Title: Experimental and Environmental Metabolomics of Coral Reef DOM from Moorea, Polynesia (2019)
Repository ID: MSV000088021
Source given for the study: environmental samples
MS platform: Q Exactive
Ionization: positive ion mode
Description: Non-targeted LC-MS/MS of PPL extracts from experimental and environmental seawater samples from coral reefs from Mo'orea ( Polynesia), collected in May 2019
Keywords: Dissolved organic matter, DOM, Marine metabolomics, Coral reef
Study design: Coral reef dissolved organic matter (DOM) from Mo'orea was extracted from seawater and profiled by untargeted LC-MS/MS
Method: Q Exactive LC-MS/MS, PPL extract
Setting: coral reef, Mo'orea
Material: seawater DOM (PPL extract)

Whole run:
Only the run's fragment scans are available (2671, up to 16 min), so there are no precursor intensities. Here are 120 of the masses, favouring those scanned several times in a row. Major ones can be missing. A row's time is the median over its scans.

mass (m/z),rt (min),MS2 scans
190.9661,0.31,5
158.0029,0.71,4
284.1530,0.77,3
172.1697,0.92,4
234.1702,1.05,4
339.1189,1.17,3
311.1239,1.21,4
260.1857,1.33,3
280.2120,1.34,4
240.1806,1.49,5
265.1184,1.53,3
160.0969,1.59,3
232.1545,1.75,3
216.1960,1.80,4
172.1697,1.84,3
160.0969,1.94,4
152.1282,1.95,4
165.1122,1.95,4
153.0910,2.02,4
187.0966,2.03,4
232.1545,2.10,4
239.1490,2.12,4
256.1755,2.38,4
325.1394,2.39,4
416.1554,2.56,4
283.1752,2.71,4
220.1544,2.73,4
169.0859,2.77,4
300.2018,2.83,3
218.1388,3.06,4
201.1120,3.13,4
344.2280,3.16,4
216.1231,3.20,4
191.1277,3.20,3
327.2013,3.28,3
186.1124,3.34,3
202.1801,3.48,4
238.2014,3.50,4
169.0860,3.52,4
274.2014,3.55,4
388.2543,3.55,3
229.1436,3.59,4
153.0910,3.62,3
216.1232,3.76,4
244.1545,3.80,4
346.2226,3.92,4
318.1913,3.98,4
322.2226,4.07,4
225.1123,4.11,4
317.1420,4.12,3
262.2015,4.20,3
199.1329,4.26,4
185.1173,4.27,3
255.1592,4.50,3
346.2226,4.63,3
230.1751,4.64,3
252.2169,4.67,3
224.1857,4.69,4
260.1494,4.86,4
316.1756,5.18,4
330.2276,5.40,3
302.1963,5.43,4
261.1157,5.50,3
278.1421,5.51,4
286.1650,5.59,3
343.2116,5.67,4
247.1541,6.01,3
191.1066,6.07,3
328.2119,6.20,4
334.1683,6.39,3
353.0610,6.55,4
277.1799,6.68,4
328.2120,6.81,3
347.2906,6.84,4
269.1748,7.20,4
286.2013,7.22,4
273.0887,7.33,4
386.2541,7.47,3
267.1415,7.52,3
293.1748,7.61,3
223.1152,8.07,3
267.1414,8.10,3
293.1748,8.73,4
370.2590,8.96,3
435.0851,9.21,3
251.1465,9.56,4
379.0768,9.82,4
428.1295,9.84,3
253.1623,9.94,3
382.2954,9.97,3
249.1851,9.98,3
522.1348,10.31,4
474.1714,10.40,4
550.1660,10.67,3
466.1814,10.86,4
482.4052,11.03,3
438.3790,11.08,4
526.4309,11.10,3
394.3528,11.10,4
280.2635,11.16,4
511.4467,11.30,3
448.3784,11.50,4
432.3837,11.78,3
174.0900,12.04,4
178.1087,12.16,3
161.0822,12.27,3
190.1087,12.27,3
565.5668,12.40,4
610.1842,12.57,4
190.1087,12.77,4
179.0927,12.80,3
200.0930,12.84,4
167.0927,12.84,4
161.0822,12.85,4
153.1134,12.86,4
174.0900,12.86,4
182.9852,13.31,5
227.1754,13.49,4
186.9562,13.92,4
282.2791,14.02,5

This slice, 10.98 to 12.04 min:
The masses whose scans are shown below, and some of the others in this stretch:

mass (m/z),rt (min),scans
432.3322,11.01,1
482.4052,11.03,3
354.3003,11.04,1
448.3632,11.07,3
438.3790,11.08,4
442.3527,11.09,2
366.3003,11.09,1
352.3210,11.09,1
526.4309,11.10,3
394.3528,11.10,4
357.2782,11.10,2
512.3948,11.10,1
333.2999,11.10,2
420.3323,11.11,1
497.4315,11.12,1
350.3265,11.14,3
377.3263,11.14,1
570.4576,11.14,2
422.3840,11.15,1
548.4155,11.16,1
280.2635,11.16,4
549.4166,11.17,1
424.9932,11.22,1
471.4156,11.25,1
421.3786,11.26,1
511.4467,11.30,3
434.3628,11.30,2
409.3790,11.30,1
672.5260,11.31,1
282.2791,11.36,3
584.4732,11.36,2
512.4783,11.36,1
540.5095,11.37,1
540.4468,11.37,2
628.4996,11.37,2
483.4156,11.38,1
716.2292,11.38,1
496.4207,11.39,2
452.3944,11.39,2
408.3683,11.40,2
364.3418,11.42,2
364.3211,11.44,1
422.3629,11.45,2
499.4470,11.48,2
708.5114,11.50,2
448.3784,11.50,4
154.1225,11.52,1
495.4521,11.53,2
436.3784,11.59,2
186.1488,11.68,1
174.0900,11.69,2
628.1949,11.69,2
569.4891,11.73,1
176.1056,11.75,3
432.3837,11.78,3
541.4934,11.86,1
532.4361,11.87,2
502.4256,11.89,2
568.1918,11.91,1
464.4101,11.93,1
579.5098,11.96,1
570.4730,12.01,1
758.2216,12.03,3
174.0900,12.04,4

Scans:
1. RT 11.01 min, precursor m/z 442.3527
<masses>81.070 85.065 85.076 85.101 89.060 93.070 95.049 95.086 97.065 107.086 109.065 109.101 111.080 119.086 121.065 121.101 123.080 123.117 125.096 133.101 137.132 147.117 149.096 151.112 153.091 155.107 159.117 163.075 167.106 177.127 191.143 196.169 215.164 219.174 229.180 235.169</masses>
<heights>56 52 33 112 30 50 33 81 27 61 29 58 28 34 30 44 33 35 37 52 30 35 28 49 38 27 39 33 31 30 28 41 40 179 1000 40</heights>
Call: The ion is C25H48NO5+. Confidence 0.95.
Peak assignments: 229.180: C13H25O3+; 219.174: C15H23O+; 196.169: C12H22NO+; 151.112: C10H15O+; 109.101: C8H13+; 107.086: C8H11+; 95.086: C7H11+; 93.070: C7H9+; 85.101: C6H13+; 85.065: C5H9O+; 81.070: C6H9+

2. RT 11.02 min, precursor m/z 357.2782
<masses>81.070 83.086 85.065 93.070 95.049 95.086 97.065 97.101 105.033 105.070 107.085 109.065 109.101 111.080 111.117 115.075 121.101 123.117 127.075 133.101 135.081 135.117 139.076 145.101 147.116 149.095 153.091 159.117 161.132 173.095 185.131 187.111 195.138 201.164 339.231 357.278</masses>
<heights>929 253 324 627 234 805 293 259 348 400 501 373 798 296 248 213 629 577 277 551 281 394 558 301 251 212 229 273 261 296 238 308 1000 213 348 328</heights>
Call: Tentative composition C24H37O2+. Confidence 0.69.
Peak assignments: 357.278: precursor; 201.164: C15H21+; 195.138: C12H19O2+; 187.111: C13H15O+; 173.095: C12H13O+; 161.132: C12H17+; 159.117: C12H15+; 153.091: C9H13O2+; 147.116: C11H15+; 145.101: C11H13+; 139.076: C8H11O2+; 135.117: C10H15+; 135.081: C9H11O+; 127.075: C7H11O2+; 123.117: C9H15+; 115.075: C6H11O2+; 111.117: C8H15+; 111.080: C7H11O+; 109.101: C8H13+; 109.065: C7H9O+; 107.085: C8H11+; 105.070: C8H9+; 105.033: C7H5O+; 97.101: C7H13+; 97.065: C6H9O+; 95.086: C7H11+; 95.049: C6H7O+; 93.070: C7H9+; 85.065: C5H9O+; 83.086: C6H11+; 81.070: C6H9+

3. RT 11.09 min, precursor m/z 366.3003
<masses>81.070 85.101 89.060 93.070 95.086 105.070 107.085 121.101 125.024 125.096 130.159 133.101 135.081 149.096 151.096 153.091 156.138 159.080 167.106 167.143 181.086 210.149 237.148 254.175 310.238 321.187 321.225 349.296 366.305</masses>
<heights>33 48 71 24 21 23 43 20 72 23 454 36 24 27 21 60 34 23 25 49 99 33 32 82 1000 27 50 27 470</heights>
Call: Likely formula C22H39NO3 ([M+H]+, ion C22H40NO3+). Confidence 0.86.
Peak assignments: 366.305: precursor; 310.238: C18H32NO3+ (loss of C4H8); 254.175: C14H24NO3+; 181.086: C10H13O3+; 167.143: C11H19O+; 153.091: C9H13O2+; 130.159: C8H20N+; 125.024: C6H5O3+; 107.085: C8H11+; 85.101: C6H13+

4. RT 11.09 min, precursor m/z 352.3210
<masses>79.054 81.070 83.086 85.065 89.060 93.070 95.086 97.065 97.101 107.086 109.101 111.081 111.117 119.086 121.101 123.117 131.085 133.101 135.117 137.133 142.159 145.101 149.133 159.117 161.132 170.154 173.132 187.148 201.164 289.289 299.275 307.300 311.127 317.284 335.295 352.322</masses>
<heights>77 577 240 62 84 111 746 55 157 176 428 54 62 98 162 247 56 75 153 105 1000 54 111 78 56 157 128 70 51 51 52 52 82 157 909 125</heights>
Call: The ion is C22H42NO2+. Confidence 0.93.
Peak assignments: 352.322: precursor; 335.295: C22H39O2+ (loss of NH3); 317.284: C22H37O+ (loss of H2O + NH3); 307.300: C21H39O+ (loss of CH3NO); 289.289: C21H37+ (loss of CH5NO2); 187.148: C14H19+; 173.132: C13H17+; 170.154: C10H20NO+; 161.132: C12H17+; 159.117: C12H15+; 149.133: C11H17+; 145.101: C11H13+; 142.159: C9H20N+; 137.133: C10H17+; 135.117: C10H15+; 131.085: C10H11+; 123.117: C9H15+; 119.086: C9H11+; 111.117: C8H15+; 111.081: C7H11O+; 109.101: C8H13+; 107.086: C8H11+; 97.101: C7H13+; 97.065: C6H9O+; 95.086: C7H11+; 93.070: C7H9+; 85.065: C5H9O+; 83.086: C6H11+; 81.070: C6H9+; 79.054: C6H7+

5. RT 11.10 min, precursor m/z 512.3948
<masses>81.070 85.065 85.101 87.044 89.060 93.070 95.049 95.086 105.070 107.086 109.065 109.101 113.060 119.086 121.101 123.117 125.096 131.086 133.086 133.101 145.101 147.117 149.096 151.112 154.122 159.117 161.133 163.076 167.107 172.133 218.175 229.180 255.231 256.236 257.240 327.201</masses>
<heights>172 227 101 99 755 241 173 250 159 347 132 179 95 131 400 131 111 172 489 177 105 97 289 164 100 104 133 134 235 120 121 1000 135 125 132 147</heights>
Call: Likely formula C29H50O6 ([M+NH4]+, ion C29H54NO6+). Confidence 0.83.
Peak assignments: 229.180: C13H25O3+; 218.175: C11H24NO3+; 172.133: C9H18NO2+; 167.107: C10H15O2+; 163.076: C10H11O2+; 161.133: C12H17+; 159.117: C12H15+; 154.122: C9H16NO+; 151.112: C10H15O+; 147.117: C11H15+; 145.101: C11H13+; 131.086: C10H11+; 125.096: C8H13O+; 123.117: C9H15+; 119.086: C9H11+; 113.060: C6H9O2+; 109.101: C8H13+; 109.065: C7H9O+; 107.086: C8H11+; 105.070: C8H9+; 95.086: C7H11+; 95.049: C6H7O+; 93.070: C7H9+; 87.044: C4H7O2+; 85.101: C6H13+; 85.065: C5H9O+; 81.070: C6H9+

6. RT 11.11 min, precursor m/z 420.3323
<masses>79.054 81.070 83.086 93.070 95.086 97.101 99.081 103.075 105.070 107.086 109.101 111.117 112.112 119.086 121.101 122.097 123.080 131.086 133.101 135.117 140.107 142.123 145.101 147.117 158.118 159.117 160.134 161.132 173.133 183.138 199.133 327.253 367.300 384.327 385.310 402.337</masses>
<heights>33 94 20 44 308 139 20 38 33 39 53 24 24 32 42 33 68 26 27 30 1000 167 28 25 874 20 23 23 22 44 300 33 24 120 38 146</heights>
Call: Tentative composition C22H46NO6+. Confidence 0.64.
Peak assignments: 199.133: C11H19O3+; 183.138: C11H19O2+; 158.118: C8H16NO2+; 109.101: C8H13+; 97.101: C7H13+; 95.086: C7H11+; 93.070: C7H9+; 81.070: C6H9+

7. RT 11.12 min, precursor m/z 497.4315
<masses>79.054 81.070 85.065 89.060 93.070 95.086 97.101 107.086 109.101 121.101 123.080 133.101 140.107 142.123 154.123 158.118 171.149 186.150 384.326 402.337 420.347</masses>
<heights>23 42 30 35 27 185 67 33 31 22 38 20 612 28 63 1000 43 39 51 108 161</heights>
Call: Tentative formulas, best first: C29H57N2O4+, score 0.82. If C29H57N2O4+: peaks explained: 420.347 C26H46NO3+, 402.337 C26H44NO2+, 384.326 C26H42NO+, 171.149 C9H19N2O+, 158.118 C8H16NO2+, 154.123 C9H16NO+, 140.107 C8H14NO+, 97.101 C7H13+, 95.086 C7H11+, 81.070 C6H9+.

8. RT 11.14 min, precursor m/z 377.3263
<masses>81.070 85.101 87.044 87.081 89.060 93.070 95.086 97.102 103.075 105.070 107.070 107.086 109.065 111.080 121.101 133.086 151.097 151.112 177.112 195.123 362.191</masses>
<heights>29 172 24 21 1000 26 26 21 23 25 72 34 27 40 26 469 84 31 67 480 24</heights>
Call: [M+H]+ of C21H44O5; a weak lead is 2-[2-[2-(2-tridecoxyethoxy)ethoxy]ethoxy]ethanol, CCCCCCCCCCCCCOCCOCCOCCOCCO or something close to it. Confidence 0.61. Likely class: Organooxygen compounds.
Peak assignments: 195.123: C8H19O5+; 151.097: C6H15O4+; 107.070: C4H11O3+; 85.101: C6H13+

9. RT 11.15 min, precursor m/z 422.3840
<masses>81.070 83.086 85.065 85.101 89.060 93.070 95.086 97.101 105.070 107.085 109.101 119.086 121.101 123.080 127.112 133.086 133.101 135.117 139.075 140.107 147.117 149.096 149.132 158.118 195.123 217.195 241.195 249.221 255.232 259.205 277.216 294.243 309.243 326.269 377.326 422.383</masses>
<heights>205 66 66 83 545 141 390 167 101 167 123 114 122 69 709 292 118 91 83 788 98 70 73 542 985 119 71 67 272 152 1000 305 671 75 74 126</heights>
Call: Tentative composition C23H52NO5+. Confidence 0.64.
Peak assignments: 422.383: precursor; 377.326: C21H45O5+ (loss of C2H7N); 217.195: C16H25+; 195.123: C8H19O5+; 158.118: C8H16NO2+; 149.132: C11H17+; 147.117: C11H15+; 139.075: C8H11O2+; 135.117: C10H15+; 127.112: C8H15O+; 119.086: C9H11+; 109.101: C8H13+; 107.085: C8H11+; 105.070: C8H9+; 97.101: C7H13+; 95.086: C7H11+; 93.070: C7H9+; 85.101: C6H13+; 85.065: C5H9O+; 83.086: C6H11+; 81.070: C6H9+

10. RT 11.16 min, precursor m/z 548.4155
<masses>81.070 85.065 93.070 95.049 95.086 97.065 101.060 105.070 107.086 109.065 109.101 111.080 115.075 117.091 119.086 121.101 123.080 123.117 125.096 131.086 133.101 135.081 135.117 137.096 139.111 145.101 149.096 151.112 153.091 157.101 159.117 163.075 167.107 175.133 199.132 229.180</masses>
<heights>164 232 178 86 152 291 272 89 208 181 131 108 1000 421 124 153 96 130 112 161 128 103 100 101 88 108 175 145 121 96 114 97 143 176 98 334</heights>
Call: Tentative composition C27H59NNaO8+. Another ion of the same compound would help confirm this. Confidence 0.64.
Peak assignments: 229.180: C13H25O3+; 199.132: C11H19O3+; 175.133: C9H19O3+; 167.107: C10H15O2+; 163.075: C10H11O2+; 159.117: C12H15+; 157.101: C12H13+; 153.091: C9H13O2+; 151.112: C10H15O+; 145.101: C11H13+; 139.111: C9H15O+; 137.096: C9H13O+; 135.117: C10H15+; 135.081: C9H11O+; 131.086: C10H11+; 125.096: C8H13O+; 123.117: C9H15+; 119.086: C9H11+; 117.091: C6H13O2+; 115.075: C6H11O2+; 111.080: C7H11O+; 109.101: C8H13+; 109.065: C7H9O+; 107.086: C8H11+; 105.070: C8H9+; 101.060: C5H9O2+; 97.065: C6H9O+; 95.086: C7H11+; 95.049: C6H7O+; 93.070: C7H9+; 85.065: C5H9O+; 81.070: C6H9+

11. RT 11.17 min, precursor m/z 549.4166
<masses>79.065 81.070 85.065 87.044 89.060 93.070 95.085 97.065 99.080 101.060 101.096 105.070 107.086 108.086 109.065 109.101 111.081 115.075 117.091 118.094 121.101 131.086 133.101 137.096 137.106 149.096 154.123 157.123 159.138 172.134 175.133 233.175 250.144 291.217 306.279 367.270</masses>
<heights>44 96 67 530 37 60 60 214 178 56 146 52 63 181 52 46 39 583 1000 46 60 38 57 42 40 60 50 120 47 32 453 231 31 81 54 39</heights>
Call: Low-mass fragments fit 157.123 C9H17O2+, 117.091 C6H13O2+, 115.075 C6H11O2+, 109.065 C7H9O+, 107.086 C8H11+, 105.070 C8H9+, 101.096 C6H13O+, 101.060 C5H9O2+, 99.080 C6H11O+, 97.065 C6H9O+, 95.085 C7H11+, 93.070 C7H9+, 87.044 C4H7O2+, 85.065 C5H9O+, 81.070 C6H9+. Tentative formulas, best first: C33H57O6+, score 0.37.

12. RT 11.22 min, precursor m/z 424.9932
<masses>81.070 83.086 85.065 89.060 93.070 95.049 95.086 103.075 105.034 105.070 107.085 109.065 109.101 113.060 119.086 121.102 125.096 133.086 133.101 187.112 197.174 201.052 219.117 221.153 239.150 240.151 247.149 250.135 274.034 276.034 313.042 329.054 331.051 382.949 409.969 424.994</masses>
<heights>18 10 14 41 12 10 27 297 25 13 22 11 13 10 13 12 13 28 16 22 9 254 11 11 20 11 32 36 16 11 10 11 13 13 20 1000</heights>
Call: Low-mass fragments fit 107.085 C8H11+, 103.075 C5H11O2+, 95.086 C7H11+, 89.060 C4H9O2+, 81.070 C6H9+.

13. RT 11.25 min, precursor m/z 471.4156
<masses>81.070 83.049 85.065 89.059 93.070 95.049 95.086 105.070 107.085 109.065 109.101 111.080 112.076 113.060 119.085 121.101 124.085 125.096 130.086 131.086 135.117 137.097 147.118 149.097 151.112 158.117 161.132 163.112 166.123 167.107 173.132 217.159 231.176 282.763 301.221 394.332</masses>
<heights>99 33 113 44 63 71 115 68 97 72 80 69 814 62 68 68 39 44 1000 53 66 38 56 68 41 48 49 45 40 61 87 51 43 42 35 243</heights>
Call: Tentative formulas, best first: C27H55N2O4+, score 0.77. If C27H55N2O4+: fragments: 394.332 C24H44NO3+, 217.159 C15H21O+, 173.132 C13H17+, 167.107 C10H15O2+, 163.112 C11H15O+, 161.132 C12H17+, 158.117 C8H16NO2+, 151.112 C10H15O+, 147.118 C11H15+, 135.117 C10H15+, 131.086 C10H11+, 130.086 C6H12NO2+, 125.096 C8H13O+, 119.085 C9H11+, 113.060 C6H9O2+, 112.076 C6H10NO+, 111.080 C7H11O+, 109.101 C8H13+, 109.065 C7H9O+, 107.085 C8H11+, 105.070 C8H9+, 95.086 C7H11+, 95.049 C6H7O+, 93.070 C7H9+, 85.065 C5H9O+, 81.070 C6H9+.

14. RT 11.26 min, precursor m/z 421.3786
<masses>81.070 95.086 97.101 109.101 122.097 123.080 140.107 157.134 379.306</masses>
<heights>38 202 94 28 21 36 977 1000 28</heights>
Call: Tentative composition C26H49N2O2+. Confidence 0.69.
Peak assignments: 157.134: C8H17N2O+; 140.107: C8H14NO+; 97.101: C7H13+; 95.086: C7H11+

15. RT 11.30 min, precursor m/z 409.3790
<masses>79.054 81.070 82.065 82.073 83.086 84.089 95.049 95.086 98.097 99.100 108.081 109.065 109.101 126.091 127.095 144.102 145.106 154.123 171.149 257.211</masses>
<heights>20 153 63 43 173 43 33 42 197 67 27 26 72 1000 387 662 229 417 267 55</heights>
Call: Likely formula C25H48N2O2 ([M+H]+, ion C25H49N2O2+). This scan alone may not settle the call. Confidence 0.88.
Peak assignments: 171.149: C9H19N2O+; 154.123: C9H16NO+; 144.102: C7H14NO2+; 126.091: C7H12NO+; 109.101: C8H13+; 98.097: C6H12N+; 95.086: C7H11+; 83.086: C6H11+; 82.065: C5H8N+; 81.070: C6H9+

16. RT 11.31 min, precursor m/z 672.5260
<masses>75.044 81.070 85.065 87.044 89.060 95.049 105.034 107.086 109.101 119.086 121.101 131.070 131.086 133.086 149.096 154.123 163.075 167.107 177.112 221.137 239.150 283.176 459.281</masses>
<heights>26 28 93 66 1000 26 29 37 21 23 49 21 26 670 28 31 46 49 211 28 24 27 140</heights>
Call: Likely formula C34H70O11 ([M+NH4]+, ion C34H74NO11+). Confidence 0.89. Likely class: Organooxygen compounds.
Peak assignments: 459.281: C20H43O11+; 177.112: C8H17O4+; 167.107: C10H15O2+; 163.075: C10H11O2+; 89.060: C4H9O2+; 87.044: C4H7O2+; 85.065: C5H9O+
Candidates for C34H70O11 [M+NH4]+, with the chance of each: CCCCCCCCCCCCCCOCCOCCOCCOCCOCCOCCOCCOCCOCCOCCO 28%; CCCCCCCCCCCCC(C)OCCOCCOCCOCCOCCOCCOCCOCCOCCOCCO (in silico) 5%; something else 67%

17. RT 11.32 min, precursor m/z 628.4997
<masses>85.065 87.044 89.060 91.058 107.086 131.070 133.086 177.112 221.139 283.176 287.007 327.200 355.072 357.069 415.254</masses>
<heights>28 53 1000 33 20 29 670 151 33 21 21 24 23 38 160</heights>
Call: [M+NH4]+ of C32H66O10; a weak lead is CCCCCCCCCCCCCCOCCOCCOCCOCCOCCOCCOCCOCCOCCO or something close to it. Confidence 0.64. Likely class: Organooxygen compounds.
Peak assignments: 415.254: C18H39O10+; 177.112: C8H17O4+; 89.060: C4H9O2+; 87.044: C4H7O2+

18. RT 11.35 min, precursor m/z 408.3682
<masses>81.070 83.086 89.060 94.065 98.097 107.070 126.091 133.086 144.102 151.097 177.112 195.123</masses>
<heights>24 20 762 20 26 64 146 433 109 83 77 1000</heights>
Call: [M+NH4]+ of C22H46O5; a weak lead is 2-[2-[2-(2-tetradecoxyethoxy)ethoxy]ethoxy]ethanol, CCCCCCCCCCCCCCOCCOCCOCCOCCO or something close to it. Confidence 0.63. Likely class: Organooxygen compounds.
Peak assignments: 195.123: C8H19O5+; 151.097: C6H15O4+; 107.070: C4H11O3+

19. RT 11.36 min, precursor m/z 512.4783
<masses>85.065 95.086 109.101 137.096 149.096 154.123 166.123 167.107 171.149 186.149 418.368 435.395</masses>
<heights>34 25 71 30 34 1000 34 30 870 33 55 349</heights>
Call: Low-mass fragments fit 171.149 C9H19N2O+, 154.123 C9H16NO+, 109.101 C8H13+. Tentative formulas, best first: C30H62N3O3+, score 0.45.

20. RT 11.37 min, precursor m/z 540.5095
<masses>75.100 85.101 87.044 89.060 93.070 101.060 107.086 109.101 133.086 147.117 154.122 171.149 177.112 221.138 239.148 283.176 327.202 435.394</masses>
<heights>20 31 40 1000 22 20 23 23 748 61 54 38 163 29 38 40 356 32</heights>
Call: Low-mass fragments fit 154.122 C9H16NO+, 147.117 C11H15+, 89.060 C4H9O2+. Often a marker: 89.060 (polyethylene glycol unit); isomers are possible.

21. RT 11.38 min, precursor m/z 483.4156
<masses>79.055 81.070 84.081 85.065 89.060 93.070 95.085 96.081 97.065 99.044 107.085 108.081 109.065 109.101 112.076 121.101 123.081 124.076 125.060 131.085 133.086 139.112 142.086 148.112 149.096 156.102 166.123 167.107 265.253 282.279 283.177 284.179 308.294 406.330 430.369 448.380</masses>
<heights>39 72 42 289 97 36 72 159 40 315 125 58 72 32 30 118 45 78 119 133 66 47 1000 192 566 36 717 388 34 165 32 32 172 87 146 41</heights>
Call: Likely formula C28H51NO4 ([M+NH4]+, ion C28H55N2O4+). Confidence 0.77.
Peak assignments: 430.369: C28H48NO2+ (loss of 2 H2O + NH3); 308.294: C20H38NO+; 282.279: C18H36NO+; 167.107: C10H15O2+; 166.123: C10H16NO+; 148.112: C10H14N+; 142.086: C7H12NO2+; 139.112: C9H15O+; 131.085: C10H11+; 125.060: C7H9O2+; 124.076: C7H10NO+; 109.065: C7H9O+; 108.081: C7H10N+; 107.085: C8H11+; 99.044: C5H7O2+; 96.081: C6H10N+; 95.085: C7H11+; 85.065: C5H9O+; 84.081: C5H10N+; 81.070: C6H9+

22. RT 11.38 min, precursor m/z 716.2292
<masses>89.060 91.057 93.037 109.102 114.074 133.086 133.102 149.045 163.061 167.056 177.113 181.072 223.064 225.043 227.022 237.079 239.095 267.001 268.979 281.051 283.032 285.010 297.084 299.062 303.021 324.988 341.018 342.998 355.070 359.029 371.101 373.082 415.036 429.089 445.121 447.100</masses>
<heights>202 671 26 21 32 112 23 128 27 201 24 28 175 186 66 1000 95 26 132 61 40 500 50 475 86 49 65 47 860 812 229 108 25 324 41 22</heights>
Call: Likely siloxane background ion. Confidence 0.95.

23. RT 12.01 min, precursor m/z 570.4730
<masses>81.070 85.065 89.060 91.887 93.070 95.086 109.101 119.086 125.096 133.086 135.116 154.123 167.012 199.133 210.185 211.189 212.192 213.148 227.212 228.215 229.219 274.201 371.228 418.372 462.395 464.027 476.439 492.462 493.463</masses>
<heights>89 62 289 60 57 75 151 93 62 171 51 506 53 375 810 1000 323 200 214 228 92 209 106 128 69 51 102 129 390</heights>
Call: Tentative composition C33H64NO6+. This scan alone may not settle the call. Confidence 0.82.
Peak assignments: 493.463: C32H61O3+ (loss of CH3NO3); 274.201: C14H28NO4+; 213.148: C12H21O3+; 210.185: C13H24NO+; 199.133: C11H19O3+; 154.123: C9H16NO+; 125.096: C8H13O+; 119.086: C9H11+; 109.101: C8H13+; 95.086: C7H11+; 93.070: C7H9+; 85.065: C5H9O+; 81.070: C6H9+

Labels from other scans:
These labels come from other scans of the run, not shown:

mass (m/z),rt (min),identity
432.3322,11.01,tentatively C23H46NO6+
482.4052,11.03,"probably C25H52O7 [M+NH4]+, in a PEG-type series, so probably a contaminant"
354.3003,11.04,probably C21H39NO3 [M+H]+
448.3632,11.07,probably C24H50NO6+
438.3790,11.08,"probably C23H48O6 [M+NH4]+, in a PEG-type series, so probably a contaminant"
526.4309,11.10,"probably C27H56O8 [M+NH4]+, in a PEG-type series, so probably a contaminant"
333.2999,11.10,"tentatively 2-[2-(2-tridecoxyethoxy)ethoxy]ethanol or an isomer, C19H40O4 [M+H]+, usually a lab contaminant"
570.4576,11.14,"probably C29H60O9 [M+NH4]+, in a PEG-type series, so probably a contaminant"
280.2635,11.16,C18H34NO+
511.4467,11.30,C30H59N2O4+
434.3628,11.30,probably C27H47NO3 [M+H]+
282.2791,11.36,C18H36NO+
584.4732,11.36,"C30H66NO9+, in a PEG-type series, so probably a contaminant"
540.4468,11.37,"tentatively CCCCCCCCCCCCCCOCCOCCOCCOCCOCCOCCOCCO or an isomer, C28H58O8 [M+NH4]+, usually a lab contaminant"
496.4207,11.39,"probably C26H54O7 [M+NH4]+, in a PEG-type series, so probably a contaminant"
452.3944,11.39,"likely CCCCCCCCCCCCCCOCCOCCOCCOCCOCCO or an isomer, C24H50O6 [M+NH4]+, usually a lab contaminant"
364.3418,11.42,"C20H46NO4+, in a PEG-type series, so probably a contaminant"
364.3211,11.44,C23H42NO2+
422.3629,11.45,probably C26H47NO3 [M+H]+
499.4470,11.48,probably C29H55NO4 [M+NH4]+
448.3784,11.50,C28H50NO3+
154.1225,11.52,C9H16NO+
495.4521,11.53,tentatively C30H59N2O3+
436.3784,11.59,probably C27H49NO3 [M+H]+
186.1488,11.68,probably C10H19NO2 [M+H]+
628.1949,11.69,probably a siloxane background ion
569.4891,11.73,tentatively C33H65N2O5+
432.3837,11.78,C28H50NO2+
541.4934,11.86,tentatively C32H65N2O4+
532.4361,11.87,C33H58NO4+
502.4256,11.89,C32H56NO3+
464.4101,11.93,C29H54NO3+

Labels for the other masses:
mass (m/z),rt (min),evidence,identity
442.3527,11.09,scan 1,C25H48NO5+
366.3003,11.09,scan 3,probably C22H39NO3 [M+H]+
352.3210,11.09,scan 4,C22H42NO2+
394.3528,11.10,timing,"probably [M+NH4]+ of the molecule that gives 377.3263 (C21H44O5), usually a lab contaminant"
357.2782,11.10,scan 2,tentatively C24H37O2+
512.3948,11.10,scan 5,probably C29H50O6 [M+NH4]+
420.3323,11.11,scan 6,tentatively C22H46NO6+
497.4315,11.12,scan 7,unassigned
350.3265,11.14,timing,"probably [M+NH4]+ of the molecule that gives 333.2999 (tentatively 2-[2-(2-tridecoxyethoxy)ethoxy]ethanol or an isomer), usually a lab contaminant"
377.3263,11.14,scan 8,"tentatively 2-[2-[2-(2-tridecoxyethoxy)ethoxy]ethoxy]ethanol or an isomer, C21H44O5 [M+H]+, usually a lab contaminant"
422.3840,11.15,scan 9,tentatively C23H52NO5+
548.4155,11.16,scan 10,tentatively C27H59NNaO8+
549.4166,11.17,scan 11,unassigned
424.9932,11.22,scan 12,unassigned
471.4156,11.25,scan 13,unassigned
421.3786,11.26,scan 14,tentatively C26H49N2O2+
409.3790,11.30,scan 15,probably C25H48N2O2 [M+H]+
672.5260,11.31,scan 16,"probably C34H70O11 [M+NH4]+, in a PEG-type series, so probably a contaminant"
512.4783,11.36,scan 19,unassigned
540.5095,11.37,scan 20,unassigned
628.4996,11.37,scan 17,"tentatively CCCCCCCCCCCCCCOCCOCCOCCOCCOCCOCCOCCOCCOCCO or an isomer, C32H66O10 [M+NH4]+, usually a lab contaminant"
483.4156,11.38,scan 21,probably C28H51NO4 [M+NH4]+
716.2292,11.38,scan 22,probably a siloxane background ion
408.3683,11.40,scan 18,"tentatively 2-[2-[2-(2-tetradecoxyethoxy)ethoxy]ethoxy]ethanol or an isomer, C22H46O5 [M+NH4]+, usually a lab contaminant"
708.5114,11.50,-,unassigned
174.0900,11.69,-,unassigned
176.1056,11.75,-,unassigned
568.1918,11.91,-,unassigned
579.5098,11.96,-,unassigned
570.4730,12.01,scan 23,tentatively C33H64NO6+
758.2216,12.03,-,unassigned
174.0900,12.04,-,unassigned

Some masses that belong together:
- At 11.10 min, 2 masses probably come from one molecule, tentatively 2-[2-(2-tridecoxyethoxy)ethoxy]ethanol or an isomer (C19H40O4), usually a lab contaminant: 333.2999 [M+H]+ and 350.3265 [M+NH4]+.
- At 11.14 min, 2 masses probably come from one molecule, tentatively 2-[2-[2-(2-tridecoxyethoxy)ethoxy]ethoxy]ethanol or an isomer (C21H44O5), usually a lab contaminant: 377.3263 [M+H]+ and 394.3528 [M+NH4]+.